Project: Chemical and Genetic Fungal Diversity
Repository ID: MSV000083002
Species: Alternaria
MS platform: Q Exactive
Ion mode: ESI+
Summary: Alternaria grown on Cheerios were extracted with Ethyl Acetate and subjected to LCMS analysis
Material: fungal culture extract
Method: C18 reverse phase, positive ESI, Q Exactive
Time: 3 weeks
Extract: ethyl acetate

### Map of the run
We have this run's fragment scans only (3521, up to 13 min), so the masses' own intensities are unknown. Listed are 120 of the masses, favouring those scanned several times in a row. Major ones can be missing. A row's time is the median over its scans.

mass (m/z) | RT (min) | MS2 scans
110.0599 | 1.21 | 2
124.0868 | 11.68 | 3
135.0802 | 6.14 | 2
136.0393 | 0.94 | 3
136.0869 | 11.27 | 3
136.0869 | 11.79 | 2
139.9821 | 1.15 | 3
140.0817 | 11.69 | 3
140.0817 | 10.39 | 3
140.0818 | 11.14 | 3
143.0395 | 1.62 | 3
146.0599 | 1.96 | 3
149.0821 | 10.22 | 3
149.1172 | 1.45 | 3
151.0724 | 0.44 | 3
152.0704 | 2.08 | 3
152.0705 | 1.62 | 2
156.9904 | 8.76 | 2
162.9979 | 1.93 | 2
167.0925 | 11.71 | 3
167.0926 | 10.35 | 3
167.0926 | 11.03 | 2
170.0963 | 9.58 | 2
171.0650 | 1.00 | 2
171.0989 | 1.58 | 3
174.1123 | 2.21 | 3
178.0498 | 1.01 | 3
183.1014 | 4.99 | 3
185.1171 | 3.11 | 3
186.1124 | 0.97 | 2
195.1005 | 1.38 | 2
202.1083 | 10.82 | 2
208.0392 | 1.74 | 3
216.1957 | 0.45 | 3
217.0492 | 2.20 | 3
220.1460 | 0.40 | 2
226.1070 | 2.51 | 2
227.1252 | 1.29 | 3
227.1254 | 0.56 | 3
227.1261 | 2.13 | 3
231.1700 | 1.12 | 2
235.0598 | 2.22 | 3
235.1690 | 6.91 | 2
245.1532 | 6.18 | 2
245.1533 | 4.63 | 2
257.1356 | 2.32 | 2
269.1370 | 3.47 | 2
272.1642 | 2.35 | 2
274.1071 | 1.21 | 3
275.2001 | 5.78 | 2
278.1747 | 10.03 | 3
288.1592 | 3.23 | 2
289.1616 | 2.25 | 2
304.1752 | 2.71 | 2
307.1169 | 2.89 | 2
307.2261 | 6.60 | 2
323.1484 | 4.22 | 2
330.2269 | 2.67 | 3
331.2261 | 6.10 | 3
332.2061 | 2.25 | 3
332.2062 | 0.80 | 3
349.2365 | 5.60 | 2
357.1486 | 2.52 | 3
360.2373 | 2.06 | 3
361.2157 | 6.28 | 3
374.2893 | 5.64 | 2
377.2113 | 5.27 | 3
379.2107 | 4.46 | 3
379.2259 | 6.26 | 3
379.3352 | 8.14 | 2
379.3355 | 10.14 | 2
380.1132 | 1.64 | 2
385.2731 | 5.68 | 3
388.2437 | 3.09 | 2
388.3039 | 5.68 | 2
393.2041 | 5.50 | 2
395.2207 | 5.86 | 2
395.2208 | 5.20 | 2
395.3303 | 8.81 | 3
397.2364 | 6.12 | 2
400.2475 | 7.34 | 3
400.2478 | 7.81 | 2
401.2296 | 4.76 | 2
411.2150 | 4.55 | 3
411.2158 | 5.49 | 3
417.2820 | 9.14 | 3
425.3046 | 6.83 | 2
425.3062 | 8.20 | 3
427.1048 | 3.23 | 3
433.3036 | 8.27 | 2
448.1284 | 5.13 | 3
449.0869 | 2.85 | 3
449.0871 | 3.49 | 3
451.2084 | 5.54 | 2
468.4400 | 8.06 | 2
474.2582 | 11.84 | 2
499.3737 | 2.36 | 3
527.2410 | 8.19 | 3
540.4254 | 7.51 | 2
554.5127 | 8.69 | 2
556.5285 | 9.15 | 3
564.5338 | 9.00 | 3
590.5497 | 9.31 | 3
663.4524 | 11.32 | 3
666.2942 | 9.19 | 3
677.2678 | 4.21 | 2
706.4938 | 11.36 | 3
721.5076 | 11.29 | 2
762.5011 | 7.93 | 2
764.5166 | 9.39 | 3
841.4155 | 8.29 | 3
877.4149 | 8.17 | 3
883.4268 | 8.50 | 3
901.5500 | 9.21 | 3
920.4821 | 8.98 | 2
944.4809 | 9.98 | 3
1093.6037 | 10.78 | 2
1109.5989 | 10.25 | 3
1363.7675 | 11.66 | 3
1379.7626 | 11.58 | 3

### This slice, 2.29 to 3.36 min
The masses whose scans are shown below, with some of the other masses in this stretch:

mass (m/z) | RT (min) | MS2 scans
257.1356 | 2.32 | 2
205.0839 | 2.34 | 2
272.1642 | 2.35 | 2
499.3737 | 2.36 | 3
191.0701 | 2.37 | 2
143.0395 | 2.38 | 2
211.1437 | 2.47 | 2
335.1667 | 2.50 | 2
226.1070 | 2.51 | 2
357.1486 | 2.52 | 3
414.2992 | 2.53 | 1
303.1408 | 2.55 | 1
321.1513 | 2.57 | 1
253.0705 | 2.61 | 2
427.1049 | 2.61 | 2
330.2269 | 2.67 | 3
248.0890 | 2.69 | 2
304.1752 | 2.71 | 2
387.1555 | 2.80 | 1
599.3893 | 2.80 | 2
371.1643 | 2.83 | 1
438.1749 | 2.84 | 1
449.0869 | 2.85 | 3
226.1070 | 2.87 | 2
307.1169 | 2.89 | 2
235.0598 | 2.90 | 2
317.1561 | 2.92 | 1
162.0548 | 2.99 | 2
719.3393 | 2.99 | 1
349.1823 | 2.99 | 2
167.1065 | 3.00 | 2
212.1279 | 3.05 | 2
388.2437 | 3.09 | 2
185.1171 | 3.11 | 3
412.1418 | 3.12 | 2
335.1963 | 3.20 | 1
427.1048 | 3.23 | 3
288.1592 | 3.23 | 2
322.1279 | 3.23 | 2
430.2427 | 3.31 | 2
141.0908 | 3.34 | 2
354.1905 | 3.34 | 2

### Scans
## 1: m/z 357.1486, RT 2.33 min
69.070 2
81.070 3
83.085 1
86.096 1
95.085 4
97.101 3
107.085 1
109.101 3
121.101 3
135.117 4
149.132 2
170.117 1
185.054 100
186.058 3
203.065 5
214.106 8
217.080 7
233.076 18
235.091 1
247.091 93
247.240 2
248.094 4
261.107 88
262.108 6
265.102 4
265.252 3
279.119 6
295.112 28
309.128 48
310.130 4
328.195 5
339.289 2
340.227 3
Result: Best ion formula, uncertain: C11H22N6NaO6+. Another ion of the same compound would help confirm this.
Annotated peaks: 309.128 = C10H18N6NaO4+; 295.112 = C9H16N6NaO4+

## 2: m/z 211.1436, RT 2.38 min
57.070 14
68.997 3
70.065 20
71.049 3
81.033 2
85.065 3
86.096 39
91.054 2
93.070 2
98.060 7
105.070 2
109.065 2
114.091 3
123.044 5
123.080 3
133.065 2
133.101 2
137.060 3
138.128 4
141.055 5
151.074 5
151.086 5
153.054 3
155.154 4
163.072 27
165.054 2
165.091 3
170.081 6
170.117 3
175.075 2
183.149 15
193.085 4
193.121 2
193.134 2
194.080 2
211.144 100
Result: Ion C11H19N2O2+, likely [M+H]+ of C11H18N2O2; structure open.
Annotated peaks: 211.144 = C11H19N2O2+ (precursor); 193.134 = C11H17N2O+; 183.149 = C10H19N2O+; 170.117 = C9H16NO2+; 165.091 = C10H13O2+; 155.154 = C9H19N2+; 151.086 = C8H11N2O+; 151.074 = C9H11O2+; 138.128 = C9H16N+; 137.060 = C8H9O2+; 133.101 = C10H13+; 133.065 = C9H9O+; 123.080 = C8H11O+; 123.044 = C7H7O2+; 114.091 = C6H12NO+; 109.065 = C7H9O+; 105.070 = C8H9+; 98.060 = C5H8NO+; 93.070 = C7H9+; 91.054 = C7H7+; 86.096 = C5H12N+; 85.065 = C5H9O+; 81.033 = C5H5O+; 71.049 = C4H7O+; 70.065 = C4H8N+; 68.997 = C3HO2+; 57.070 = C4H9+

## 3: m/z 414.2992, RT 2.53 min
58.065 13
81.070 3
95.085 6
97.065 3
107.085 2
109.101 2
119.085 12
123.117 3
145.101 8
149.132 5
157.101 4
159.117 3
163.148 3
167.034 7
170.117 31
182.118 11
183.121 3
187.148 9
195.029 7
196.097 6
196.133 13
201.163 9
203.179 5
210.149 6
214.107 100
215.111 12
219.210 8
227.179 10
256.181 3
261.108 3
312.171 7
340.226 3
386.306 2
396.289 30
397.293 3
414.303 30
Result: Ion C26H40NO3+, likely [M+H]+ of C26H39NO3; structure open.
Ranked candidates for C26H39NO3 [M+H]+: CC=C(C)C1C=CC2CC(C)CC(C)C2C1C(O)=C1C(=O)C(C(C)CC)N(C)C1=O 28%; Trichobotrysin E, CC=C(C)C1C(C)=CC2CCCC(C)C2C1C(O)=C1C(=O)C(C(C)CC)N(C)C1=O 17%; other 55%
Annotated peaks: 414.303 = C26H40NO3+ (precursor); 396.289 = C26H38NO2+; 227.179 = C17H23+; 219.210 = C16H27+; 210.149 = C12H20NO2+; 203.179 = C15H23+; 201.163 = C15H21+; 196.133 = C11H18NO2+; 196.097 = C10H14NO3+; 187.148 = C14H19+; 182.118 = C10H16NO2+; 170.117 = C9H16NO2+; 157.101 = C12H13+; 149.132 = C11H17+; 145.101 = C11H13+; 119.085 = C9H11+; 95.085 = C7H11+; 58.065 = C3H8N+

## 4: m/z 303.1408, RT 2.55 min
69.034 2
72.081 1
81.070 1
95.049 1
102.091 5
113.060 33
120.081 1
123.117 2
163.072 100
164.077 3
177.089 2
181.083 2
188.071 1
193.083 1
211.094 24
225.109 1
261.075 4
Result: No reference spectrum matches. Candidate ion formulas, none certain: C12H24NaO7+, score 0.55. If right, neutral C12H24O7, [M+Na]+. Under C12H24NaO7+: assigned ions: 211.094 C9H16NaO4+, 113.060 C6H9O2+.

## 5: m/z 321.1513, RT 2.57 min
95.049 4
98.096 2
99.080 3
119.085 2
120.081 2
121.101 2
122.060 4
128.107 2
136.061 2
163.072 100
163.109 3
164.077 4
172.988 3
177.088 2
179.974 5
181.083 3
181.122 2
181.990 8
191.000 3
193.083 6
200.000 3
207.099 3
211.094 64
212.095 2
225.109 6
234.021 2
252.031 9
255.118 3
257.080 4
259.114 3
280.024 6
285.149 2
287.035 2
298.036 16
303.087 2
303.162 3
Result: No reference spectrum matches. Formula: undetermined.

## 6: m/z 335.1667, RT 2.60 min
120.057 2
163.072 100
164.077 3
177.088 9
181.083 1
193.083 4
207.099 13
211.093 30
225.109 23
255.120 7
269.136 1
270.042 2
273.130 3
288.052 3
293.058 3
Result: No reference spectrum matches. Candidate ion formulas, none certain: C13H28NaO8+, score 0.18.

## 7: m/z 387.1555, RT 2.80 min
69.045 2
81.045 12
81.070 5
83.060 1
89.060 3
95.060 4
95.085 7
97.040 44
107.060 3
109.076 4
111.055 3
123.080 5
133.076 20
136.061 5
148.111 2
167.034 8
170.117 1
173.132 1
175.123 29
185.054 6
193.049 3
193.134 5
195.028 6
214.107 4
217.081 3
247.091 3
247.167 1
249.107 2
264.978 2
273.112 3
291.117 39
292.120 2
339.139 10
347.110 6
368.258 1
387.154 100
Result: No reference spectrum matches. Formula: undetermined. Fragments with one fitting formula: 136.061 C5H6N5+, 133.076 C8H9N2+, 123.080 C8H11O+, 111.055 C5H7N2O+, 109.076 C6H9N2+, 107.060 C6H7N2+, 97.040 C4H5N2O+, 95.085 C7H11+, 95.060 C5H7N2+, 89.060 C4H9O2+, 81.070 C6H9+, 81.045 C4H5N2+, 69.045 C3H5N2+.

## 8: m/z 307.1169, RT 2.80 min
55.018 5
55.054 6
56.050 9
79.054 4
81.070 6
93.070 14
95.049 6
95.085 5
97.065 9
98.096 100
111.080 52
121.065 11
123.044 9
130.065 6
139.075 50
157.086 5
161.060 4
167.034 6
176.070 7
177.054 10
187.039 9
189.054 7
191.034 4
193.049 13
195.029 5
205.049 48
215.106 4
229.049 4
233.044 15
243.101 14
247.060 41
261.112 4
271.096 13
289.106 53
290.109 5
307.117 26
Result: Composition C16H19O6+; not identified further.
Annotated peaks: 307.117 = C16H19O6+ (precursor); 289.106 = C16H17O5+; 271.096 = C16H15O4+; 261.112 = C15H17O4+; 247.060 = C13H11O5+; 243.101 = C15H15O3+; 233.044 = C12H9O5+; 229.049 = C13H9O4+; 205.049 = C11H9O4+; 195.029 = C9H7O5+; 193.049 = C10H9O4+; 191.034 = C10H7O4+; 189.054 = C11H9O3+; 187.039 = C11H7O3+; 177.054 = C10H9O3+; 167.034 = C8H7O4+; 161.060 = C10H9O2+; 157.086 = C8H13O3+; 139.075 = C8H11O2+; 123.044 = C7H7O2+; 121.065 = C8H9O+; 111.080 = C7H11O+; 97.065 = C6H9O+; 95.085 = C7H11+; 95.049 = C6H7O+; 93.070 = C7H9+; 81.070 = C6H9+; 79.054 = C6H7+; 55.054 = C4H7+; 55.018 = C3H3O+

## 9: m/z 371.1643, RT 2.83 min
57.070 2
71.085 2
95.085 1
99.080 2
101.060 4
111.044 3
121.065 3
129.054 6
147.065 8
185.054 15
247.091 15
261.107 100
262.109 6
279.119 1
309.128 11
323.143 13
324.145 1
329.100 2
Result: [M+Na]+ of C12H24N6O6; a weak lead is COCN(CO)c1nc(N(CO)CO)nc(N(COC)COC)n1 or something close to it. Class: Organonitrogen compounds. Another ion of the same compound would help confirm this.
Annotated peaks: 323.143 = C11H20N6NaO4+; 309.128 = C10H18N6NaO4+; 247.091 = C7H13N5O5+•; 147.065 = C6H11O4+; 129.054 = C6H9O3+

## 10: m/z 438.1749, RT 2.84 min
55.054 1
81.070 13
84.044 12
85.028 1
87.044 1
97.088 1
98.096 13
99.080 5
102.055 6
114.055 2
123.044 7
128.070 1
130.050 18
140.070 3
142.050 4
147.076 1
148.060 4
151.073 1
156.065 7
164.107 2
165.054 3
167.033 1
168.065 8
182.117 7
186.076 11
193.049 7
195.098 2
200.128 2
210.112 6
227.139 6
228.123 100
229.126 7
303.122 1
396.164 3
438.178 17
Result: Best ion formula, uncertain: C21H28NO9+.
Ranked candidates for C21H27NO9 [M+H]+: CC1CCCC(NC(CCC(=O)O)C(=O)O)CC(=O)c2c(O)cc(O)cc2CC(=O)O1 (in silico) 12%; other 88%
Annotated peaks: 438.178 = C21H28NO9+ (precursor); 228.123 = C11H18NO4+; 210.112 = C11H16NO3+; 193.049 = C10H9O4+; 186.076 = C8H12NO4+; 182.117 = C10H16NO2+; 168.065 = C8H10NO3+; 156.065 = C7H10NO3+; 148.060 = C5H10NO4+; 142.050 = C6H8NO3+; 130.050 = C5H8NO3+; 123.044 = C7H7O2+; 102.055 = C4H8NO2+; 99.080 = C6H11O+; 98.096 = C6H12N+; 84.044 = C4H6NO+; 81.070 = C6H9+

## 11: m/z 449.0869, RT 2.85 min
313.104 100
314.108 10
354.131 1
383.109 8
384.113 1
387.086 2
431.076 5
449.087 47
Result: Tentatively Cyclosulfoxicurvularin, CC1CCCC2C(C(=O)c3c(O)cc(O)cc3CC(=O)O1)C(O)(C(=O)O)C[S+]2[O-] (C19H22O9S, [M+Na]+).
Ranked candidates for C19H22O9S [M+Na]+: Cyclosulfoxicurvularin, CC1CCCC2C(C(=O)c3c(O)cc(O)cc3CC(=O)O1)C(O)(C(=O)O)C[S+]2[O-] 68%; CC1CCCC(S(=O)CC(=O)C(=O)O)CC(=O)c2c(O)cc(O)cc2CC(=O)O1 (in silico) 3%; other 29%
Annotated peaks: 449.087 = C19H22NaO9S+ (precursor); 431.076 = C19H20NaO8S+; 383.109 = C19H20NaO7+; 313.104 = C16H18NaO5+

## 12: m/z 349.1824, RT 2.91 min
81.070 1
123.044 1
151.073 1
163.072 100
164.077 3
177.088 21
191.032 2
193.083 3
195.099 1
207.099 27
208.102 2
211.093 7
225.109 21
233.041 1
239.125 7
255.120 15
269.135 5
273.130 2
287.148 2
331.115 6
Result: [M+H]+ of C12H24N6O6; a weak lead is COCN(CO)c1nc(N(CO)CO)nc(N(COC)COC)n1 or something close to it.
Annotated peaks: 269.135 = C10H17N6O3+; 255.120 = C9H15N6O3+; 239.125 = C9H15N6O2+; 177.088 = C7H9N6+; 163.072 = C6H7N6+

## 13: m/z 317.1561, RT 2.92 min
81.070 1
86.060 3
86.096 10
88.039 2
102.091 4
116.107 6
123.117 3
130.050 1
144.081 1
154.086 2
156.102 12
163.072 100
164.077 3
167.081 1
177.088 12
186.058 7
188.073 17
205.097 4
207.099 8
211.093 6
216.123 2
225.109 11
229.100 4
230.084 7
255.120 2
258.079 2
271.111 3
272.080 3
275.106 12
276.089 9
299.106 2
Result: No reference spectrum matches. Formula: undetermined. Fragments with one fitting formula: 116.107 C6H14NO+, 86.096 C5H12N+.

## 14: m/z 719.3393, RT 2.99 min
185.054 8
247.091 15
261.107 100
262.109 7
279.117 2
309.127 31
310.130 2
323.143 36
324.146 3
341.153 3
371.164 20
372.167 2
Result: Elutes with scan 12, and together they fit one molecule, C12H24N6O6, as [M+H]+ there and [2M+Na]+ here. So this ion is probably C24H48N12NaO12+.
Annotated peaks: 371.164 = C12H24N6NaO6+; 261.107 = C9H14N6NaO2+; 247.091 = C8H12N6NaO2+; 185.054 = C6H6N6Na+

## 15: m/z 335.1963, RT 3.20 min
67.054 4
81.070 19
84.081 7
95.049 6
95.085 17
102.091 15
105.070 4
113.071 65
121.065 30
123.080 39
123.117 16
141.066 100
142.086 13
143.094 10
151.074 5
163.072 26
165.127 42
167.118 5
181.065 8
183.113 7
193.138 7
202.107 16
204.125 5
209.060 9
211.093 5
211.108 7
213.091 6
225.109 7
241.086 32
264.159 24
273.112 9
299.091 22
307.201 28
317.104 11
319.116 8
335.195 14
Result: Composition C18H27N2O4+; not identified further. A better scan would help confirm this.
Annotated peaks: 335.195 = C18H27N2O4+ (precursor); 307.201 = C17H27N2O3+; 264.159 = C15H22NO3+; 211.108 = C10H15N2O3+; 202.107 = C9H16NO4+; 183.113 = C9H15N2O2+; 181.065 = C13H9O+; 167.118 = C9H15N2O+; 165.127 = C11H17O+; 151.074 = C9H11O2+; 142.086 = C7H12NO2+; 141.066 = C6H9N2O2+; 123.117 = C9H15+; 123.080 = C8H11O+; 121.065 = C8H9O+; 113.071 = C5H9N2O+; 105.070 = C8H9+; 102.091 = C5H12NO+; 95.085 = C7H11+; 95.049 = C6H7O+; 84.081 = C5H10N+; 81.070 = C6H9+; 67.054 = C5H7+

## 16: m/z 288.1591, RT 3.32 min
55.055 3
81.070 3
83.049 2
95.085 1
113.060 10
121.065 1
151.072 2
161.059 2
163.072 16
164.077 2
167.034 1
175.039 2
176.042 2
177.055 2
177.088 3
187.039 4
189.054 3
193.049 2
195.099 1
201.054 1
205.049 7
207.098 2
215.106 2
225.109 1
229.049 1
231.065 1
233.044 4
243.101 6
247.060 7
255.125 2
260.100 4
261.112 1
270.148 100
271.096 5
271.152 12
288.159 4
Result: Ion C17H22NO3+, likely [M+H]+ of C17H21NO3; structure open.
Annotated peaks: 288.159 = C17H22NO3+ (precursor); 270.148 = C17H20NO2+; 243.101 = C15H15O3+; 187.039 = C11H7O3+; 113.060 = C6H9O2+

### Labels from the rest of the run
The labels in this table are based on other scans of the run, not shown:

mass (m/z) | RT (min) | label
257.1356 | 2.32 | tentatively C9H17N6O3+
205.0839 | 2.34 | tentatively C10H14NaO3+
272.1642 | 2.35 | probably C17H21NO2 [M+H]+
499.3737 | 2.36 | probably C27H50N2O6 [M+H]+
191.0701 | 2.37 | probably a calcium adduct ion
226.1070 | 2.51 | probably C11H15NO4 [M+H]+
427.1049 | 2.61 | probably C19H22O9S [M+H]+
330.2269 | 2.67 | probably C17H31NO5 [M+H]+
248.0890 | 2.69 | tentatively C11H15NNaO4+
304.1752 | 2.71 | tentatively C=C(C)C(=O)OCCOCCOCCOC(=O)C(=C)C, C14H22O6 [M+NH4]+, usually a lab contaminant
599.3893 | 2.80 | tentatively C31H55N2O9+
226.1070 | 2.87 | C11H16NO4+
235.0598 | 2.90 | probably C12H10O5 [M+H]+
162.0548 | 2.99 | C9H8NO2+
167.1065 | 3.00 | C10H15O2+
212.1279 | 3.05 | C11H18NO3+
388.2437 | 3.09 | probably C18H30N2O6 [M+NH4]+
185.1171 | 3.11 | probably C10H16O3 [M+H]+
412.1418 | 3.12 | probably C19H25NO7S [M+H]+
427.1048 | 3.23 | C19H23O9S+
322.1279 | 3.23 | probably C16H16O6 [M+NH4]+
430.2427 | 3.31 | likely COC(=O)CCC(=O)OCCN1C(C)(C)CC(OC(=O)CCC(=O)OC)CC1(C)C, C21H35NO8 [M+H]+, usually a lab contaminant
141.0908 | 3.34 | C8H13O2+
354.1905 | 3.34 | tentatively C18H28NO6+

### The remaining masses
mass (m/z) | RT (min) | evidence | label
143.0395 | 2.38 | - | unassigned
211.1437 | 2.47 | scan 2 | probably C11H18N2O2 [M+H]+
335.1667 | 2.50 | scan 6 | unassigned
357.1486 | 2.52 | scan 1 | tentatively C11H22N6NaO6+
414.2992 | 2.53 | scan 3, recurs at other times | probably C26H39NO3 [M+H]+ (perhaps background, or a peak's tail)
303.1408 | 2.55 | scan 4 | unassigned
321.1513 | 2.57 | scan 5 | unassigned
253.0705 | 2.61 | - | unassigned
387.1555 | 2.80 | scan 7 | unassigned
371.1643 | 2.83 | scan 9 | tentatively COCN(CO)c1nc(N(CO)CO)nc(N(COC)COC)n1 or an isomer, C12H24N6O6 [M+Na]+, usually a lab contaminant
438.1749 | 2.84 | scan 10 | tentatively C21H28NO9+
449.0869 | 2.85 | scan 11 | tentatively Cyclosulfoxicurvularin, C19H22O9S [M+Na]+
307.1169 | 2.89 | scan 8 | C16H19O6+
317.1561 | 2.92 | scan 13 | unassigned
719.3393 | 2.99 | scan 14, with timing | probably [2M+Na]+ of the molecule that gives 349.1823 (tentatively COCN(CO)c1nc(N(CO)CO)nc(N(COC)COC)n1 or an isomer), usually a lab contaminant
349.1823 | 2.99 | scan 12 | tentatively COCN(CO)c1nc(N(CO)CO)nc(N(COC)COC)n1 or an isomer, C12H24N6O6 [M+H]+, usually a lab contaminant
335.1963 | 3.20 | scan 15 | probably C18H27N2O4+
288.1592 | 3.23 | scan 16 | probably C17H21NO3 [M+H]+

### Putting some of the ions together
- At 2.99 min, 2 masses probably come from one molecule, tentatively COCN(CO)c1nc(N(CO)CO)nc(N(COC)COC)n1 or an isomer (C12H24N6O6), usually a lab contaminant: 349.1823 [M+H]+ and 719.3393 [2M+Na]+.